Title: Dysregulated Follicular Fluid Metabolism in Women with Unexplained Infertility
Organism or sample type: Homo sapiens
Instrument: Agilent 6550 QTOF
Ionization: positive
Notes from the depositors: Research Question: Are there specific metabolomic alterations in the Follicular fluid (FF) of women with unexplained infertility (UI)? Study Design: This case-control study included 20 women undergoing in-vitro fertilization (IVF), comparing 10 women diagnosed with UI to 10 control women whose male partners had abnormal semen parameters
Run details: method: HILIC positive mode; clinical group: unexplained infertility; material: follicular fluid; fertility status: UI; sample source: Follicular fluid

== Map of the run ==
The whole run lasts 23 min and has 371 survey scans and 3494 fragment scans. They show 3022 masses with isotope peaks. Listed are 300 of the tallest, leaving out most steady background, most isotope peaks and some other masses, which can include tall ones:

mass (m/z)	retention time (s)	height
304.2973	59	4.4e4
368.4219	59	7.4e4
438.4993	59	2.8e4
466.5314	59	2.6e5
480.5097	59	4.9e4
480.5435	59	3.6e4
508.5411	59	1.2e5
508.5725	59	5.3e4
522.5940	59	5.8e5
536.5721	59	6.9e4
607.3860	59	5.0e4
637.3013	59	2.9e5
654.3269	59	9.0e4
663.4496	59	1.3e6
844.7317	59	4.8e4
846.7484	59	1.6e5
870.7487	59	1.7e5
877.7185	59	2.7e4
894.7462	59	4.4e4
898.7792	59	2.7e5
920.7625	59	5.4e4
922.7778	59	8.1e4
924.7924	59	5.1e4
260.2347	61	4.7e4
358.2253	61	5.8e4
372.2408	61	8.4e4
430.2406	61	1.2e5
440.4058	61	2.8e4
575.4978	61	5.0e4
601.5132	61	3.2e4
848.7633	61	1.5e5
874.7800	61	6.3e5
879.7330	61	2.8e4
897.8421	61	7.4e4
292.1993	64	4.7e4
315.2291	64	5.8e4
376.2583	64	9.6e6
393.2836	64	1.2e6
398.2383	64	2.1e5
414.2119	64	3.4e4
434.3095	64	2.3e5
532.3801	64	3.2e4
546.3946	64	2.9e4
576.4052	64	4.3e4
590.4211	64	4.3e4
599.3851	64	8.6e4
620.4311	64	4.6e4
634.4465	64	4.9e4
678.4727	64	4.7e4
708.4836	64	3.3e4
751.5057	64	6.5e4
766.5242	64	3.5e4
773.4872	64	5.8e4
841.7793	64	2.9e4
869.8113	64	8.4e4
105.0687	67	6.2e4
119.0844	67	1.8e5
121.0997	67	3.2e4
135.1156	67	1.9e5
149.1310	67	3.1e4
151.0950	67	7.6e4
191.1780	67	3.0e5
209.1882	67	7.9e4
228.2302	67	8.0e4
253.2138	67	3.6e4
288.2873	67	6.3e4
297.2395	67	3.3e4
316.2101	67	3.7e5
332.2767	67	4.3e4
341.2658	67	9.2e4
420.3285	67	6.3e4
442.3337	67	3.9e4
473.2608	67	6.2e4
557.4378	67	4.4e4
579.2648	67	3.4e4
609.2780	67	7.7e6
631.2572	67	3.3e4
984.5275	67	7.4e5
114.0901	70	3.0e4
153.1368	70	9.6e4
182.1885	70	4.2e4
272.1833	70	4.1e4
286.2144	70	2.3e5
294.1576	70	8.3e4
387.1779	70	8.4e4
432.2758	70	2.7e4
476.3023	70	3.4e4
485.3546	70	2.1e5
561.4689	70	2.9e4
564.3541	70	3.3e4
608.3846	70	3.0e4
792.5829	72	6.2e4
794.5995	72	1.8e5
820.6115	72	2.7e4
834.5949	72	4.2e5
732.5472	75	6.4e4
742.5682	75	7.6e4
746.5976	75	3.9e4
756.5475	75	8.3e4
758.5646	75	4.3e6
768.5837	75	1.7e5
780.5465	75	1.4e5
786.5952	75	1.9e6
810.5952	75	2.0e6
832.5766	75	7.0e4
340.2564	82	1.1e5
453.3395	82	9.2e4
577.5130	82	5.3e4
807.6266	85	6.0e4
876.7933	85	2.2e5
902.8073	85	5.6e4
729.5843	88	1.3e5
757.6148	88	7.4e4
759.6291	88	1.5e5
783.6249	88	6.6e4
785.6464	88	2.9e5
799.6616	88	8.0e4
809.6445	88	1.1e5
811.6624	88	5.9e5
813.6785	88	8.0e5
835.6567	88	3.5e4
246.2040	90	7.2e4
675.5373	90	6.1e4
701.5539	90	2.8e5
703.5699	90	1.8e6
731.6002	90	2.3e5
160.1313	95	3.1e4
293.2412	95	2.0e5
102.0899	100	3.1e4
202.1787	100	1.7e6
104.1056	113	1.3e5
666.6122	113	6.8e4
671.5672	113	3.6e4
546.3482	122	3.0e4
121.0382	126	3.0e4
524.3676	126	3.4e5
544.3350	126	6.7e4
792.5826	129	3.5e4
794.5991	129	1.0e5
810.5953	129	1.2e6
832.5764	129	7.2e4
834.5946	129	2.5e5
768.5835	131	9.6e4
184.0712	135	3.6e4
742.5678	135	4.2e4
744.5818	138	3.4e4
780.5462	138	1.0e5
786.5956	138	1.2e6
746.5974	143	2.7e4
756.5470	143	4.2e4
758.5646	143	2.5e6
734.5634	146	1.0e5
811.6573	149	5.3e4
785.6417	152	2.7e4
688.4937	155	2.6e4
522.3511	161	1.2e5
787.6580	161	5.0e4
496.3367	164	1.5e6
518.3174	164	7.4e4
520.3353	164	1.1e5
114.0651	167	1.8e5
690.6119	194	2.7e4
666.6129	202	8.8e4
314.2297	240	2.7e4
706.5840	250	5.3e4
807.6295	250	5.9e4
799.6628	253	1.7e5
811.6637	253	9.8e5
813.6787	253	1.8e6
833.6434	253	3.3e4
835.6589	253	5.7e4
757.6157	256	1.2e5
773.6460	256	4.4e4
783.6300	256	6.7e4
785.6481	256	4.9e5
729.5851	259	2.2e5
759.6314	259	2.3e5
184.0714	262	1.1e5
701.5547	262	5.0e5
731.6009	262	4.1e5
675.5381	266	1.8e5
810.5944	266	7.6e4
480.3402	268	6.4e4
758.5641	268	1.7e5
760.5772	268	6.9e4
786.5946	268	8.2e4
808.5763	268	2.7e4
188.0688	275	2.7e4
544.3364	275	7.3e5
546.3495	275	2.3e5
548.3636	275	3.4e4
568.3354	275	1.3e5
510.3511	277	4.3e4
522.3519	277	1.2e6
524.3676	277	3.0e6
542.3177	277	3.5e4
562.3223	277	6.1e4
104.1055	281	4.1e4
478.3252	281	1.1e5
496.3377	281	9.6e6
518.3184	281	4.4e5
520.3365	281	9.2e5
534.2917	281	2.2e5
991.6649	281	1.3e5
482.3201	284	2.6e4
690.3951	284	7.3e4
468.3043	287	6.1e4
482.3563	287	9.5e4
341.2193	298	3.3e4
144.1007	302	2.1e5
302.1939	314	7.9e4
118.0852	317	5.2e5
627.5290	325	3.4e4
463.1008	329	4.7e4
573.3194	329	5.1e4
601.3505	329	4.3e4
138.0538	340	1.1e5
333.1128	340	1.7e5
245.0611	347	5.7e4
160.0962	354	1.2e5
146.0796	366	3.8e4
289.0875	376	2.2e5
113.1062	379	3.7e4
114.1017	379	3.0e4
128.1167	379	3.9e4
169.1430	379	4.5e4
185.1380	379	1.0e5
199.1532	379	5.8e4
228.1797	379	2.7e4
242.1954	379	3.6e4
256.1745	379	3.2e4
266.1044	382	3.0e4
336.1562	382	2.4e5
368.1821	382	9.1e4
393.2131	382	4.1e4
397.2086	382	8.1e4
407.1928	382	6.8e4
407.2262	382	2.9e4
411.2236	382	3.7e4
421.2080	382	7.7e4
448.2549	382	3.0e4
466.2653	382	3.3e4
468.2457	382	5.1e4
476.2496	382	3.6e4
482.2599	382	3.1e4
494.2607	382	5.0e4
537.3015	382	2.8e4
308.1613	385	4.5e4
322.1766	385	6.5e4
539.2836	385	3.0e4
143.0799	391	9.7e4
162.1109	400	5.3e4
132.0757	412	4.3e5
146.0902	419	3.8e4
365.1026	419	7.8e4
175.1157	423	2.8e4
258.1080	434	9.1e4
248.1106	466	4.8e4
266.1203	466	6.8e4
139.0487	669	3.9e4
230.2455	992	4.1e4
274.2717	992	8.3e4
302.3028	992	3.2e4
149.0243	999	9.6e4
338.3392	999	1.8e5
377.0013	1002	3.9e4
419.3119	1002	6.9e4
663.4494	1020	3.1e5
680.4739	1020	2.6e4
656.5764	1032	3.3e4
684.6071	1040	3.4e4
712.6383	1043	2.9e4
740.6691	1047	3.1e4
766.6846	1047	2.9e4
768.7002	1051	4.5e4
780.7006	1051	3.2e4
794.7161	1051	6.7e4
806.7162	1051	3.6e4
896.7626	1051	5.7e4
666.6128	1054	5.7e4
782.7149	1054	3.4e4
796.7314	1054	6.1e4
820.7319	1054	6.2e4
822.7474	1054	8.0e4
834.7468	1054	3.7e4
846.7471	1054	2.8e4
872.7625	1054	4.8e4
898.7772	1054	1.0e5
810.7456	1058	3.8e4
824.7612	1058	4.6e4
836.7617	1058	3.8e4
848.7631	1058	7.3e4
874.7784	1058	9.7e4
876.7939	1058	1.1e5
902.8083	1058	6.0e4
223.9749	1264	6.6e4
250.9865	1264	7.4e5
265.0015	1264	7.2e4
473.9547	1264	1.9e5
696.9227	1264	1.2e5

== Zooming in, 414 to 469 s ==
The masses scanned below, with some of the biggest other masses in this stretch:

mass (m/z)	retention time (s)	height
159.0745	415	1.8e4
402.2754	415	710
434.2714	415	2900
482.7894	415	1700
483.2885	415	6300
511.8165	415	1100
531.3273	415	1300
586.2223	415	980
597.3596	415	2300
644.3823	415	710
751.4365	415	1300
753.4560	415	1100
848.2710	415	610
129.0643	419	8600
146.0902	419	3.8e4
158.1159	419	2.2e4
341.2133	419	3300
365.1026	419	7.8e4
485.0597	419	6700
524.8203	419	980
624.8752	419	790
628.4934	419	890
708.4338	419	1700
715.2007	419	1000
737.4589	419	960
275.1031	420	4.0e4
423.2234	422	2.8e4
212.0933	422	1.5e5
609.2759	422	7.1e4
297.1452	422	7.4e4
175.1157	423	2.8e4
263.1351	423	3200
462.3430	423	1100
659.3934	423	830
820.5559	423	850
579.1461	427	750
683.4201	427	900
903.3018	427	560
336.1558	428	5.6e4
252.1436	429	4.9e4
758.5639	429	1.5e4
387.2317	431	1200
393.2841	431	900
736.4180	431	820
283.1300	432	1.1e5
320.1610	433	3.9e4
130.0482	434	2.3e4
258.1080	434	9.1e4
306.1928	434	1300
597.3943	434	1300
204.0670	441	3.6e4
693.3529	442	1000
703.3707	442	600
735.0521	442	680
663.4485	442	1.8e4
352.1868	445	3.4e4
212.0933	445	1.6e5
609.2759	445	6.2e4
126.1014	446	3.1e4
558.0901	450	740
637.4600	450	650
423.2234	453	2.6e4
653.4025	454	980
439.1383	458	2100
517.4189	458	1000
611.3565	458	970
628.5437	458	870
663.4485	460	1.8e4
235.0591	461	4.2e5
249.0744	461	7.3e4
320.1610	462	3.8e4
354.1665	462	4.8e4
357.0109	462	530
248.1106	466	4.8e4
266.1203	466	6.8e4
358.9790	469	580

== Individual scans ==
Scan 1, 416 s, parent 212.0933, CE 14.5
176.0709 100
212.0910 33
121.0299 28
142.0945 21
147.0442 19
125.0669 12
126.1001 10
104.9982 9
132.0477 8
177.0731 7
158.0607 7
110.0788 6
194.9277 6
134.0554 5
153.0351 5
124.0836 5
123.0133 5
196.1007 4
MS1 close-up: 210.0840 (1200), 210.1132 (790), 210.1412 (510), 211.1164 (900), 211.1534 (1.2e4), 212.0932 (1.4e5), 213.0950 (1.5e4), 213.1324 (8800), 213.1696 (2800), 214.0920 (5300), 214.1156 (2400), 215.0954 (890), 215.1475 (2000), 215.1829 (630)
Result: Losses from the precursor: 2 H2O to 176.0709, C3H9NO2 to 121.0299.

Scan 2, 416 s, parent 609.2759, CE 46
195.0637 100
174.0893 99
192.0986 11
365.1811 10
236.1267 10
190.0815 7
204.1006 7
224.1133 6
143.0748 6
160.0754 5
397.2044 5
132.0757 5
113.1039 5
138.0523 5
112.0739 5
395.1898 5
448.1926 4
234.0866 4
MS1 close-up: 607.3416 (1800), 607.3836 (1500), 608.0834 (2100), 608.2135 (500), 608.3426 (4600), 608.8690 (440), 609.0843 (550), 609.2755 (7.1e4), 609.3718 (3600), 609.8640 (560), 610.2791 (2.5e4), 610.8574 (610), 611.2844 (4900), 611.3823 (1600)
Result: Reserpine, COC(=O)C1C2CC3c4[nH]c5cc(OC)ccc5c4CCN3CC2CC(OC(=O)c2cc(OC)c(OC)c(OC)c2)C1OC or a close isomer (C33H40N2O9, [M+H]+). Likely class: Corynanthean-type alkaloids.
Peaks: 448.1926 C23H30NO8+; 365.1811 C22H25N2O3+; 204.1006 C12H14NO2+; 195.0637 C10H11O4+; 174.0893 C11H12NO+; 112.0739 C6H10NO+
Possible structures for C33H40N2O9 [M+H]+ (probability): Reserpine, COC(=O)C1C2CC3c4[nH]c5cc(OC)ccc5c4CCN3CC2CC(OC(=O)c2cc(OC)c(OC)c(OC)c2)C1OC, p=0.45; Methoserpidine, COC(=O)C1C2CC3c4[nH]c5ccc(OC)cc5c4CCN3CC2CC(OC(=O)c2cc(OC)c(OC)c(OC)c2)C1OC, p=0.09; other, p=0.46

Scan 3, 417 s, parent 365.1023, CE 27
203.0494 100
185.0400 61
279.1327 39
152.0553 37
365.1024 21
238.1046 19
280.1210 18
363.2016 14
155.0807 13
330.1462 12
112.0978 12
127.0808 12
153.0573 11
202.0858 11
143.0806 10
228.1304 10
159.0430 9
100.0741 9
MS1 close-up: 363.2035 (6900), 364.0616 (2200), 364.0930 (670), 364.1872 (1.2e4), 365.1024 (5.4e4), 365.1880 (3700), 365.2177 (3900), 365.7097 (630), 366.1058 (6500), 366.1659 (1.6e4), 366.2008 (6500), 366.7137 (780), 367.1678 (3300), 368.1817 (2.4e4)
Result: Best ion formula, uncertain: C12H22NaO11+.

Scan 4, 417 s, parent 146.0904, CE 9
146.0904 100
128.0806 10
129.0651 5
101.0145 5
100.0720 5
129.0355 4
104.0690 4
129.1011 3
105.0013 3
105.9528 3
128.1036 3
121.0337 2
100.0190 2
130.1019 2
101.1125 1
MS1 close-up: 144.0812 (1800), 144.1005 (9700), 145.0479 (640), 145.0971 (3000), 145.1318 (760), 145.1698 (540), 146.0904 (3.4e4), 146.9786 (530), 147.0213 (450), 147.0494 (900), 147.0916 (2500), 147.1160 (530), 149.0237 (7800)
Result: Losses from the precursor: H2O to 128.0806. By mass alone: 128.0806 C5H10N3O+, 104.0690 C4H10NO2+.

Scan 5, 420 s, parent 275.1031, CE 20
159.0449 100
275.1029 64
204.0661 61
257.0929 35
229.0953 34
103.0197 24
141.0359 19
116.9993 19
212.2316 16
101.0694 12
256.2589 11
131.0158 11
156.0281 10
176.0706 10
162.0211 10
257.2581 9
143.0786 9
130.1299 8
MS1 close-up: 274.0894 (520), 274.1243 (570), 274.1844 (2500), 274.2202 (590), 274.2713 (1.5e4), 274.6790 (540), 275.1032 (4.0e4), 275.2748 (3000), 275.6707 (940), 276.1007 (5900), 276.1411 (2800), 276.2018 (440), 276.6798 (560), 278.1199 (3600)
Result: Losses from the precursor: H2O to 257.0929. By mass alone: 101.0694 C4H9N2O+.

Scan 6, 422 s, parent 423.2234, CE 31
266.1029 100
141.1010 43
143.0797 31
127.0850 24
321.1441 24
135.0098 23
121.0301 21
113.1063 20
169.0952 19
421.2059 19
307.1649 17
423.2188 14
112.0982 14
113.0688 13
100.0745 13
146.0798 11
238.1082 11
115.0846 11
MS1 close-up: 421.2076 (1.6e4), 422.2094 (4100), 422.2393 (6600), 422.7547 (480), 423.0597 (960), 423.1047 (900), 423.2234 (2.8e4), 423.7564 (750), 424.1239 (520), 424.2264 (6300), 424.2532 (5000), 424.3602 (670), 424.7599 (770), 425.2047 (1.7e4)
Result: By mass alone: 169.0952 C8H13N2O2+, 146.0798 C6H12NO3+, 143.0797 C6H11N2O2+, 141.1010 C7H13N2O+, 127.0850 C6H11N2O+, 113.1063 C6H13N2+, 100.0745 C5H10NO+.

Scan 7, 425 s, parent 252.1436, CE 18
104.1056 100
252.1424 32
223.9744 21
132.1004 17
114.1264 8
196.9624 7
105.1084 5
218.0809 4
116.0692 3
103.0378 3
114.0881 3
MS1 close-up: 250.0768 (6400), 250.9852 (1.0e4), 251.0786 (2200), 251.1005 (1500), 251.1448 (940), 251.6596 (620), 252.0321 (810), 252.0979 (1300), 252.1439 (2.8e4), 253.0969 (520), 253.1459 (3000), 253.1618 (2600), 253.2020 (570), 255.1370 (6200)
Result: By mass alone: 132.1004 C6H14NO2+, 114.1264 C7H16N+, 104.1056 C5H14NO+. Often a marker: 104.1056 (choline); isomers are possible.

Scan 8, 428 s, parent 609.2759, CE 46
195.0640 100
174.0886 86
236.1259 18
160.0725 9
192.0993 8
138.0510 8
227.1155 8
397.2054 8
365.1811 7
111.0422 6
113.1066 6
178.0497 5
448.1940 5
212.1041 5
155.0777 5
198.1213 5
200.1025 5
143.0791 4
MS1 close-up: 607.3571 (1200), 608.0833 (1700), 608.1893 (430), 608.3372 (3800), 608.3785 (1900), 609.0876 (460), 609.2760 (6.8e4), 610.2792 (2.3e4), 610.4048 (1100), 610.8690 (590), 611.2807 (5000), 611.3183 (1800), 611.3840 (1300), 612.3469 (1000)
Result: Reserpine, COC(=O)C1C2CC3c4[nH]c5cc(OC)ccc5c4CCN3CC2CC(OC(=O)c2cc(OC)c(OC)c(OC)c2)C1OC or a close isomer (C33H40N2O9, [M+H]+). Likely class: Corynanthean-type alkaloids.
Peaks: 365.1811 C22H25N2O3+; 236.1259 C13H18NO3+; 227.1155 C14H15N2O+; 212.1041 C14H14NO+; 195.0640 C10H11O4+; 192.0993 C11H14NO2+; 174.0886 C11H12NO+; 143.0791 C6H11N2O2+; 113.1066 C6H13N2+; 111.0422 C6H7O2+
Possible structures for C33H40N2O9 [M+H]+ (probability): Reserpine, COC(=O)C1C2CC3c4[nH]c5cc(OC)ccc5c4CCN3CC2CC(OC(=O)c2cc(OC)c(OC)c(OC)c2)C1OC, p=0.44; Methoserpidine, COC(=O)C1C2CC3c4[nH]c5ccc(OC)cc5c4CCN3CC2CC(OC(=O)c2cc(OC)c(OC)c(OC)c2)C1OC, p=0.09; other, p=0.47

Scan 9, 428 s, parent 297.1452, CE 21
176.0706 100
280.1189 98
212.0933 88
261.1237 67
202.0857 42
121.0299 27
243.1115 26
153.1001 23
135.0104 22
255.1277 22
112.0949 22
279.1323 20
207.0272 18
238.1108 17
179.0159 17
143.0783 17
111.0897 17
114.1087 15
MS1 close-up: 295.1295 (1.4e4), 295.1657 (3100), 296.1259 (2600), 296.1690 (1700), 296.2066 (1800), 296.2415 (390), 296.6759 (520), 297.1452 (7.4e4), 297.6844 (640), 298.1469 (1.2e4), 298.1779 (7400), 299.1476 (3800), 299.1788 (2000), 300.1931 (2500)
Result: Losses from the precursor: NH3 to 280.1189, 2 H2O to 261.1237.

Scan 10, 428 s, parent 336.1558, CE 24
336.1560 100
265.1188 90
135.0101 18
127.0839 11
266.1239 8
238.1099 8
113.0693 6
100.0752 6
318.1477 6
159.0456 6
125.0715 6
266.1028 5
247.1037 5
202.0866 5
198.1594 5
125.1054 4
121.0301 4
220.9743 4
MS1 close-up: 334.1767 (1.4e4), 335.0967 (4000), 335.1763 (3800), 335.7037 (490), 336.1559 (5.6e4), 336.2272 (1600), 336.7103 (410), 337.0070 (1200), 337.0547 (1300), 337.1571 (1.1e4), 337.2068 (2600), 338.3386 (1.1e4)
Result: By mass alone: 113.0693 C5H9N2O+. Candidate ion formulas, none certain: C15H23N5O2P+, score 0.09.

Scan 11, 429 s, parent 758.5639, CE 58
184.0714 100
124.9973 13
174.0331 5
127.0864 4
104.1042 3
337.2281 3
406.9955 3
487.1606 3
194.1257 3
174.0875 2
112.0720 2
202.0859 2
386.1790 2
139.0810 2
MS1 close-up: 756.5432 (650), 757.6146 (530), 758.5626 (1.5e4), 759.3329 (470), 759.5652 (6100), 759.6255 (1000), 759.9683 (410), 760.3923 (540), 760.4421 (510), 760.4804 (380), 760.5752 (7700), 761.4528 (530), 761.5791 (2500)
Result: PC 34:2, C42H80NO8P, [M+H]+; phosphatidylcholine by its class-specific fragments. Sum composition; the individual chains are not resolved.
Peaks: 184.0714 C5H15NO4P+

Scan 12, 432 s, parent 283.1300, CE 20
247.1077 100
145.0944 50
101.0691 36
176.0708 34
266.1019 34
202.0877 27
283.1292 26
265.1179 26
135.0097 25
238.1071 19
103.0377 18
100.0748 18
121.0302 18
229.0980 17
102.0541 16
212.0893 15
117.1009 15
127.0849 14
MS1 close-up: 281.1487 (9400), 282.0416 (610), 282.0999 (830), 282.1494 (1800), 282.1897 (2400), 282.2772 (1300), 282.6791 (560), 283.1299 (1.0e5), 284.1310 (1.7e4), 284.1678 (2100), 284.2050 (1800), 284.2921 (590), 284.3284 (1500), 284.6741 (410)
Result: Likely formula C10H22N2O5S ([M+H]+, ion C10H23N2O5S+).
Peaks: 283.1292 C10H23N2O5S+ (precursor); 266.1019 C10H20NO5S+ (loss of NH3); 265.1179 C10H21N2O4S+ (loss of H2O); 247.1077 C10H19N2O3S+ (loss of 2 H2O); 229.0980 C10H17N2O2S+ (loss of 3 H2O); 202.0877 C9H16NO2S+; 135.0097 C4H7O3S+; 127.0849 C6H11N2O+; 121.0302 C4H9O2S+; 117.1009 C5H13N2O+; 103.0377 C4H7O3+; 102.0541 C4H8NO2+; 101.0691 C4H9N2O+; 100.0748 C5H10NO+

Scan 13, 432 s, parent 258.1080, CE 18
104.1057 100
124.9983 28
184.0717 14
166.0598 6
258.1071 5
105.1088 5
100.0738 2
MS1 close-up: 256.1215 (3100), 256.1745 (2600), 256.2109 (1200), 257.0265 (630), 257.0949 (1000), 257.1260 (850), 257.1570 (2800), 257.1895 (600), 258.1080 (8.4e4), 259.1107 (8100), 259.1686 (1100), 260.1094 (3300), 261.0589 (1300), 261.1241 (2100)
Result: Ion formula C8H21NO6P+; adduct and structure open. Likely class: Glycerophospholipids.
Peaks: 258.1071 C8H21NO6P+ (precursor); 184.0717 C5H15NO4P+ (loss of C3H6O2); 124.9983 C2H6O4P+; 104.1057 C5H14NO+

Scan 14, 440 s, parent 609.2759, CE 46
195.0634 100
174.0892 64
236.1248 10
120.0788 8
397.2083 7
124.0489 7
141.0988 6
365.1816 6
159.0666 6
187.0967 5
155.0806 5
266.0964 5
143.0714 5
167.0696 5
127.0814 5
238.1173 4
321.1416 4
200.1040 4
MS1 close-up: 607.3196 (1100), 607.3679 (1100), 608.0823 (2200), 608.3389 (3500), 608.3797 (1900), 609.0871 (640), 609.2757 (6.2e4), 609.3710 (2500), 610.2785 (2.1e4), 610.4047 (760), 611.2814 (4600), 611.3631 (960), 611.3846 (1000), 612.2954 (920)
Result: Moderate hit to Reserpine, COC(=O)C1C2CC3c4[nH]c5cc(OC)ccc5c4CCN3CC2CC(OC(=O)c2cc(OC)c(OC)c(OC)c2)C1OC; C33H40N2O9 as [M+H]+. The formula is firmer than the structure. Compound class: Alkaloids and derivatives / Yohimbine alkaloids.
Peaks: 397.2083 C23H29N2O4+; 365.1816 C22H25N2O3+; 236.1248 C13H18NO3+; 200.1040 C13H14NO+; 195.0634 C10H11O4+; 174.0892 C11H12NO+

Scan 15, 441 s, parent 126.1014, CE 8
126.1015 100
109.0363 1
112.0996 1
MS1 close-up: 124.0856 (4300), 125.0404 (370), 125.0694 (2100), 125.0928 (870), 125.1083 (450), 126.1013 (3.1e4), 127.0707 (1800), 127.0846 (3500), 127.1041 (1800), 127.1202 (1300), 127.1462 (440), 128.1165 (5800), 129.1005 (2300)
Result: Best ion formula, uncertain: C6H12N3+. A better scan would help confirm this.

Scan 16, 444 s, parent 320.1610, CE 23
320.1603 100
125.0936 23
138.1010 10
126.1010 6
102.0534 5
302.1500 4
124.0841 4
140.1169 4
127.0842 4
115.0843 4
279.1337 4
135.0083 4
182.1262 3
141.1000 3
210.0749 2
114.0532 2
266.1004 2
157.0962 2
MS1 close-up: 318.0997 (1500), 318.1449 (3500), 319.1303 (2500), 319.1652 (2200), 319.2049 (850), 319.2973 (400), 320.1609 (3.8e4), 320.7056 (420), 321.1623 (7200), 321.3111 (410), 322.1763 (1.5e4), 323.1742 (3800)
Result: Losses from the precursor: H2O to 302.1500. By mass alone: 140.1169 C7H14N3+, 138.1010 C7H12N3+, 126.1010 C6H12N3+, 102.0534 C4H8NO2+. Candidate ion formulas, none certain: C13H26N3O4S+, score 0.11.

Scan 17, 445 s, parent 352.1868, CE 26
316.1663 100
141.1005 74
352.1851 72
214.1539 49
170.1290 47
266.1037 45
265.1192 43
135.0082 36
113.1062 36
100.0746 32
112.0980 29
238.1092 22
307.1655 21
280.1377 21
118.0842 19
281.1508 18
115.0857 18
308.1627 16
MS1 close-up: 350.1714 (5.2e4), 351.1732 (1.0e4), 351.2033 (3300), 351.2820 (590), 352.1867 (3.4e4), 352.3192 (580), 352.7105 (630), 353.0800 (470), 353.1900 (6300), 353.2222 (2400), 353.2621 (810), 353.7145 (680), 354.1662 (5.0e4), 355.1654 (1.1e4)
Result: Losses from the precursor: CH3NO to 307.1655. By mass alone: 141.1005 C7H13N2O+, 115.0857 C5H11N2O+, 113.1062 C6H13N2+, 100.0746 C5H10NO+.

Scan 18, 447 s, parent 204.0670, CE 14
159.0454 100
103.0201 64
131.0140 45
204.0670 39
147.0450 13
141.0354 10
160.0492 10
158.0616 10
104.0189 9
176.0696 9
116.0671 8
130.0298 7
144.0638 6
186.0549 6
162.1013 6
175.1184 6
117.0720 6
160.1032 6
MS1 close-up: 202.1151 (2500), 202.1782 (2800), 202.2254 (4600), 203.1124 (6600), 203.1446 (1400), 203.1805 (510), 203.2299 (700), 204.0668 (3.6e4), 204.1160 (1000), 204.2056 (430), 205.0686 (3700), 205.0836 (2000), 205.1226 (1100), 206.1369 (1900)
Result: Losses from the precursor: CH3NO to 159.0454. By mass alone: 144.0638 C6H10NO3+.

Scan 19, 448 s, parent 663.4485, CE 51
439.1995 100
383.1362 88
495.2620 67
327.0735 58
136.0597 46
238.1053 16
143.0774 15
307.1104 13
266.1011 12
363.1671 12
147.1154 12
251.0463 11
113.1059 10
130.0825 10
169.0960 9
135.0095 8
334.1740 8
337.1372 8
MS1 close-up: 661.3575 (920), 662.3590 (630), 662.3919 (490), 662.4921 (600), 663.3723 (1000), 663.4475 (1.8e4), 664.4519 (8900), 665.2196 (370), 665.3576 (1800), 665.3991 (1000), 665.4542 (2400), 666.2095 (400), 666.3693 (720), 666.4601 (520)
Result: Ion formula C42H64O4P+; adduct and structure open. Likely class: Organic phosphoric acids and derivatives.
Peaks: 439.1995 C26H32O4P+; 383.1362 C22H24O4P+; 363.1671 C20H28O4P+; 327.0735 C18H16O4P+; 169.0960 C6H18O3P+; 147.1154 C11H15+

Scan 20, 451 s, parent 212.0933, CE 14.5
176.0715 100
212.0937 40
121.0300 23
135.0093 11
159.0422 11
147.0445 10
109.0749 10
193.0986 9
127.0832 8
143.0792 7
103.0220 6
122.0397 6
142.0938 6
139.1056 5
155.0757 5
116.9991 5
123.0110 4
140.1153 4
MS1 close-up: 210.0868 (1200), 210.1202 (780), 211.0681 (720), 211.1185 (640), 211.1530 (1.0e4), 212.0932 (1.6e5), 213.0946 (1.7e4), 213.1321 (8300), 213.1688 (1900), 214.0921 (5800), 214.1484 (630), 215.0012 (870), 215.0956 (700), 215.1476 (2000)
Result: Losses from the precursor: 2 H2O to 176.0715, C3H9NO2 to 121.0300. By mass alone: 109.0749 C6H9N2+.

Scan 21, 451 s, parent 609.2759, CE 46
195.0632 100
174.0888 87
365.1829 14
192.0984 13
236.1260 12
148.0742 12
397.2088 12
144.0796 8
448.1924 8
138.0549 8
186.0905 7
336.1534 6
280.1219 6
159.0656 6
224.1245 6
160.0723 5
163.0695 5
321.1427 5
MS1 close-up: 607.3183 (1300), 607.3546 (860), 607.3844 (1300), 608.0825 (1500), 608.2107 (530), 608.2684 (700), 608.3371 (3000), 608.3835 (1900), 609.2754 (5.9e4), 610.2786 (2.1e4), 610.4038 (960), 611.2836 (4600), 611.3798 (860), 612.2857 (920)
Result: Reserpine, COC(=O)C1C2CC3c4[nH]c5cc(OC)ccc5c4CCN3CC2CC(OC(=O)c2cc(OC)c(OC)c(OC)c2)C1OC or a close isomer (C33H40N2O9, [M+H]+). Likely class: Corynanthean-type alkaloids.
Peaks: 448.1924 C23H30NO8+; 397.2088 C23H29N2O4+; 365.1829 C22H25N2O3+; 236.1260 C13H18NO3+; 195.0632 C10H11O4+; 174.0888 C11H12NO+; 163.0695 C5H11N2O4+; 148.0742 C9H10NO+; 144.0796 C10H10N+
Possible structures for C33H40N2O9 [M+H]+ (probability): Reserpine, COC(=O)C1C2CC3c4[nH]c5cc(OC)ccc5c4CCN3CC2CC(OC(=O)c2cc(OC)c(OC)c(OC)c2)C1OC, p=0.45; Methoserpidine, COC(=O)C1C2CC3c4[nH]c5ccc(OC)cc5c4CCN3CC2CC(OC(=O)c2cc(OC)c(OC)c(OC)c2)C1OC, p=0.09; other, p=0.46

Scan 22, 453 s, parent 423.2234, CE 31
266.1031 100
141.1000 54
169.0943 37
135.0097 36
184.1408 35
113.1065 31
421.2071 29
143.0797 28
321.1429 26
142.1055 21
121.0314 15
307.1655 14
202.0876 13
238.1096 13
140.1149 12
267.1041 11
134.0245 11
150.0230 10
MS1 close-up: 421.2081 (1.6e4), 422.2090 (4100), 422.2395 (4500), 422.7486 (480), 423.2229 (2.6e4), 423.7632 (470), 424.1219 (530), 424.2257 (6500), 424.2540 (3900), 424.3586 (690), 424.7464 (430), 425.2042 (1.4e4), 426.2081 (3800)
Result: By mass alone: 143.0797 C6H11N2O2+, 113.1065 C6H13N2+.

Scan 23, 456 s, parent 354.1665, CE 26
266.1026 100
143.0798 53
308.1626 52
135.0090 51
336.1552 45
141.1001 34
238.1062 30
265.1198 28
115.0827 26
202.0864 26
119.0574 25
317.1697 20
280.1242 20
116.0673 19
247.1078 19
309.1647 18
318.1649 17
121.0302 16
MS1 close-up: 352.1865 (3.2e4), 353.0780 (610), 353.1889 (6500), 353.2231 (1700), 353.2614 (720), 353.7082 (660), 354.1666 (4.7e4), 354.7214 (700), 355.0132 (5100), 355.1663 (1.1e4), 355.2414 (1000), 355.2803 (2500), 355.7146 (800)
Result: Losses from the precursor: H2O to 336.1552. By mass alone: 143.0798 C6H11N2O2+.

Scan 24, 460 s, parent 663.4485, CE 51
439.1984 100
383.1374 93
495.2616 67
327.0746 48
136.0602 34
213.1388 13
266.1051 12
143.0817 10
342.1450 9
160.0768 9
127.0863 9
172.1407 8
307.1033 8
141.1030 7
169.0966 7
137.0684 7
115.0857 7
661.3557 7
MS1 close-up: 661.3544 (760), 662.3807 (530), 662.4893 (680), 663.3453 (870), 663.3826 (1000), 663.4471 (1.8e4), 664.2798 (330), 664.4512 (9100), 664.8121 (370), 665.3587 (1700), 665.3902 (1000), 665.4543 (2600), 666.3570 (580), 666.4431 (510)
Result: Ion formula C42H64O4P+; adduct and structure open. Likely class: Organic phosphoric acids and derivatives.
Peaks: 495.2616 C30H40O4P+; 439.1984 C26H32O4P+; 383.1374 C22H24O4P+; 327.0746 C18H16O4P+; 266.1051 C21H14+•; 169.0966 C6H18O3P+

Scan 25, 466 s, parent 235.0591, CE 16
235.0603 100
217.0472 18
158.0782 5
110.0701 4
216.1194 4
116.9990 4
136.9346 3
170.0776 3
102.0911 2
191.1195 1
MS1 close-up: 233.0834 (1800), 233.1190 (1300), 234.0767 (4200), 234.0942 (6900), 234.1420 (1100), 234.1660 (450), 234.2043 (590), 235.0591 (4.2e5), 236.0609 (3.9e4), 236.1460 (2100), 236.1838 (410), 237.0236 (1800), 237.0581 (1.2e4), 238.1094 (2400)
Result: Losses from the precursor: H2O to 217.0472. By mass alone: 110.0701 C5H8N3+. Often a marker: 110.0701 (histidine immonium); isomers are possible.

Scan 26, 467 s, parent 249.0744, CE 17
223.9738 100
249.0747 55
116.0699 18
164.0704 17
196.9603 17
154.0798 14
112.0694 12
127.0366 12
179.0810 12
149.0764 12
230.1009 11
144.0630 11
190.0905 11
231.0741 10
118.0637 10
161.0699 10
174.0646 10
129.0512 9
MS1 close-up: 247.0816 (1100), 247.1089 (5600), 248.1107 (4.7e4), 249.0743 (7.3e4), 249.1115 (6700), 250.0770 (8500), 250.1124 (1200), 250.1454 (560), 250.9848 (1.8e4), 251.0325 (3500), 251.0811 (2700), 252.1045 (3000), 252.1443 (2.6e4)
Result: By mass alone: 118.0637 C8H8N+.

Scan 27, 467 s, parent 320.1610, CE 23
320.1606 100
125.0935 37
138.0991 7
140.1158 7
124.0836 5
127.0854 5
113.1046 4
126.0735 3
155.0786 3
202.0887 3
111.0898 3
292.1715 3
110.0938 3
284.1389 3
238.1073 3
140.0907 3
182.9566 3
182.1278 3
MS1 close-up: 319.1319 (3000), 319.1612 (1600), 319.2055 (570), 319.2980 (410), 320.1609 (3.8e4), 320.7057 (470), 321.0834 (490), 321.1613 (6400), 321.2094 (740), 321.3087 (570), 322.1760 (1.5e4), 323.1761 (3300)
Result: By mass alone: 127.0854 C6H11N2O+.

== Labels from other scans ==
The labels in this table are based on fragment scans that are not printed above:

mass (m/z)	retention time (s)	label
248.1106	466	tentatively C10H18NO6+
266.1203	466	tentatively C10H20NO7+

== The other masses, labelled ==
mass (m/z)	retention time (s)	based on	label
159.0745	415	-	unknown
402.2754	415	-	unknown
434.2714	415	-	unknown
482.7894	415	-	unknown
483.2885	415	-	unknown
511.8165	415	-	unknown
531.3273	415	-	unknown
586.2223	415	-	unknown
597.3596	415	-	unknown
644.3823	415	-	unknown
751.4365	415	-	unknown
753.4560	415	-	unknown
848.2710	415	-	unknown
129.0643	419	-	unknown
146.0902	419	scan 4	unknown
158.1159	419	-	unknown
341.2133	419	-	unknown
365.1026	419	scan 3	tentatively C12H22NaO11+
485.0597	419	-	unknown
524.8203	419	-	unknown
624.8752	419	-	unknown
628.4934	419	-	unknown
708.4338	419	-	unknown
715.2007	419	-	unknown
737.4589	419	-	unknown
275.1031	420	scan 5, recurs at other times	unknown (perhaps background, or a peak's tail)
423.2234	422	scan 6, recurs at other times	unknown (perhaps background, or a peak's tail)
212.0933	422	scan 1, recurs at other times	unknown (perhaps background, or a peak's tail)
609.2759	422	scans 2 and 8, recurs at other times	Reserpine or an isomer, C33H40N2O9 [M+H]+, often an added standard (perhaps background, or a peak's tail)
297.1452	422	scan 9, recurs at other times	unknown (perhaps background, or a peak's tail)
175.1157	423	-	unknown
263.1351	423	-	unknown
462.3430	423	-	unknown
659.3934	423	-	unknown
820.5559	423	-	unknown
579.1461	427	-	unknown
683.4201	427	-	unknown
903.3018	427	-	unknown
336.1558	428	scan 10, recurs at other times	unknown (perhaps background, or a peak's tail)
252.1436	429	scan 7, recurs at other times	unknown (perhaps background, or a peak's tail)
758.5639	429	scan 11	PC 34:2, C42H80NO8P [M+H]+
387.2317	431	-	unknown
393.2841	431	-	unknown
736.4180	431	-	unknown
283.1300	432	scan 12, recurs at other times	probably C10H22N2O5S [M+H]+ (perhaps background, or a peak's tail)
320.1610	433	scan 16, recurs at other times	unknown (perhaps background, or a peak's tail)
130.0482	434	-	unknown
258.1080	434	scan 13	C8H21NO6P+
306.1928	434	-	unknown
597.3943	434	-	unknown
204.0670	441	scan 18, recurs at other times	unknown (perhaps background, or a peak's tail)
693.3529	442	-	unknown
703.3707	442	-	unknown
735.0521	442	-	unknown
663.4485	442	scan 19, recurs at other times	C42H64O4P+ (perhaps background, or a peak's tail)
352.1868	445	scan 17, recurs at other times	unknown (perhaps background, or a peak's tail)
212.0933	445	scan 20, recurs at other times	unknown (perhaps background, or a peak's tail)
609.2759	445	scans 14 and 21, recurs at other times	Reserpine or an isomer, C33H40N2O9 [M+H]+, often an added standard (perhaps background, or a peak's tail)
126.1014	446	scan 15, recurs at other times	tentatively C6H12N3+ (perhaps background, or a peak's tail)
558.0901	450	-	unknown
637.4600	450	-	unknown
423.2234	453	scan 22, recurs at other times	unknown (perhaps background, or a peak's tail)
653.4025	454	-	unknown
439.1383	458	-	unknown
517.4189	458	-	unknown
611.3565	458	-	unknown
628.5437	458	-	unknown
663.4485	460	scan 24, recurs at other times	C42H64O4P+ (perhaps background, or a peak's tail)
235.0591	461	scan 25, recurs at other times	unknown (perhaps background, or a peak's tail)
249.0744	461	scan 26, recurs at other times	unknown (perhaps background, or a peak's tail)
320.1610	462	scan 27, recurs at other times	unknown (perhaps background, or a peak's tail)
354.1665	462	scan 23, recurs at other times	unknown (perhaps background, or a peak's tail)
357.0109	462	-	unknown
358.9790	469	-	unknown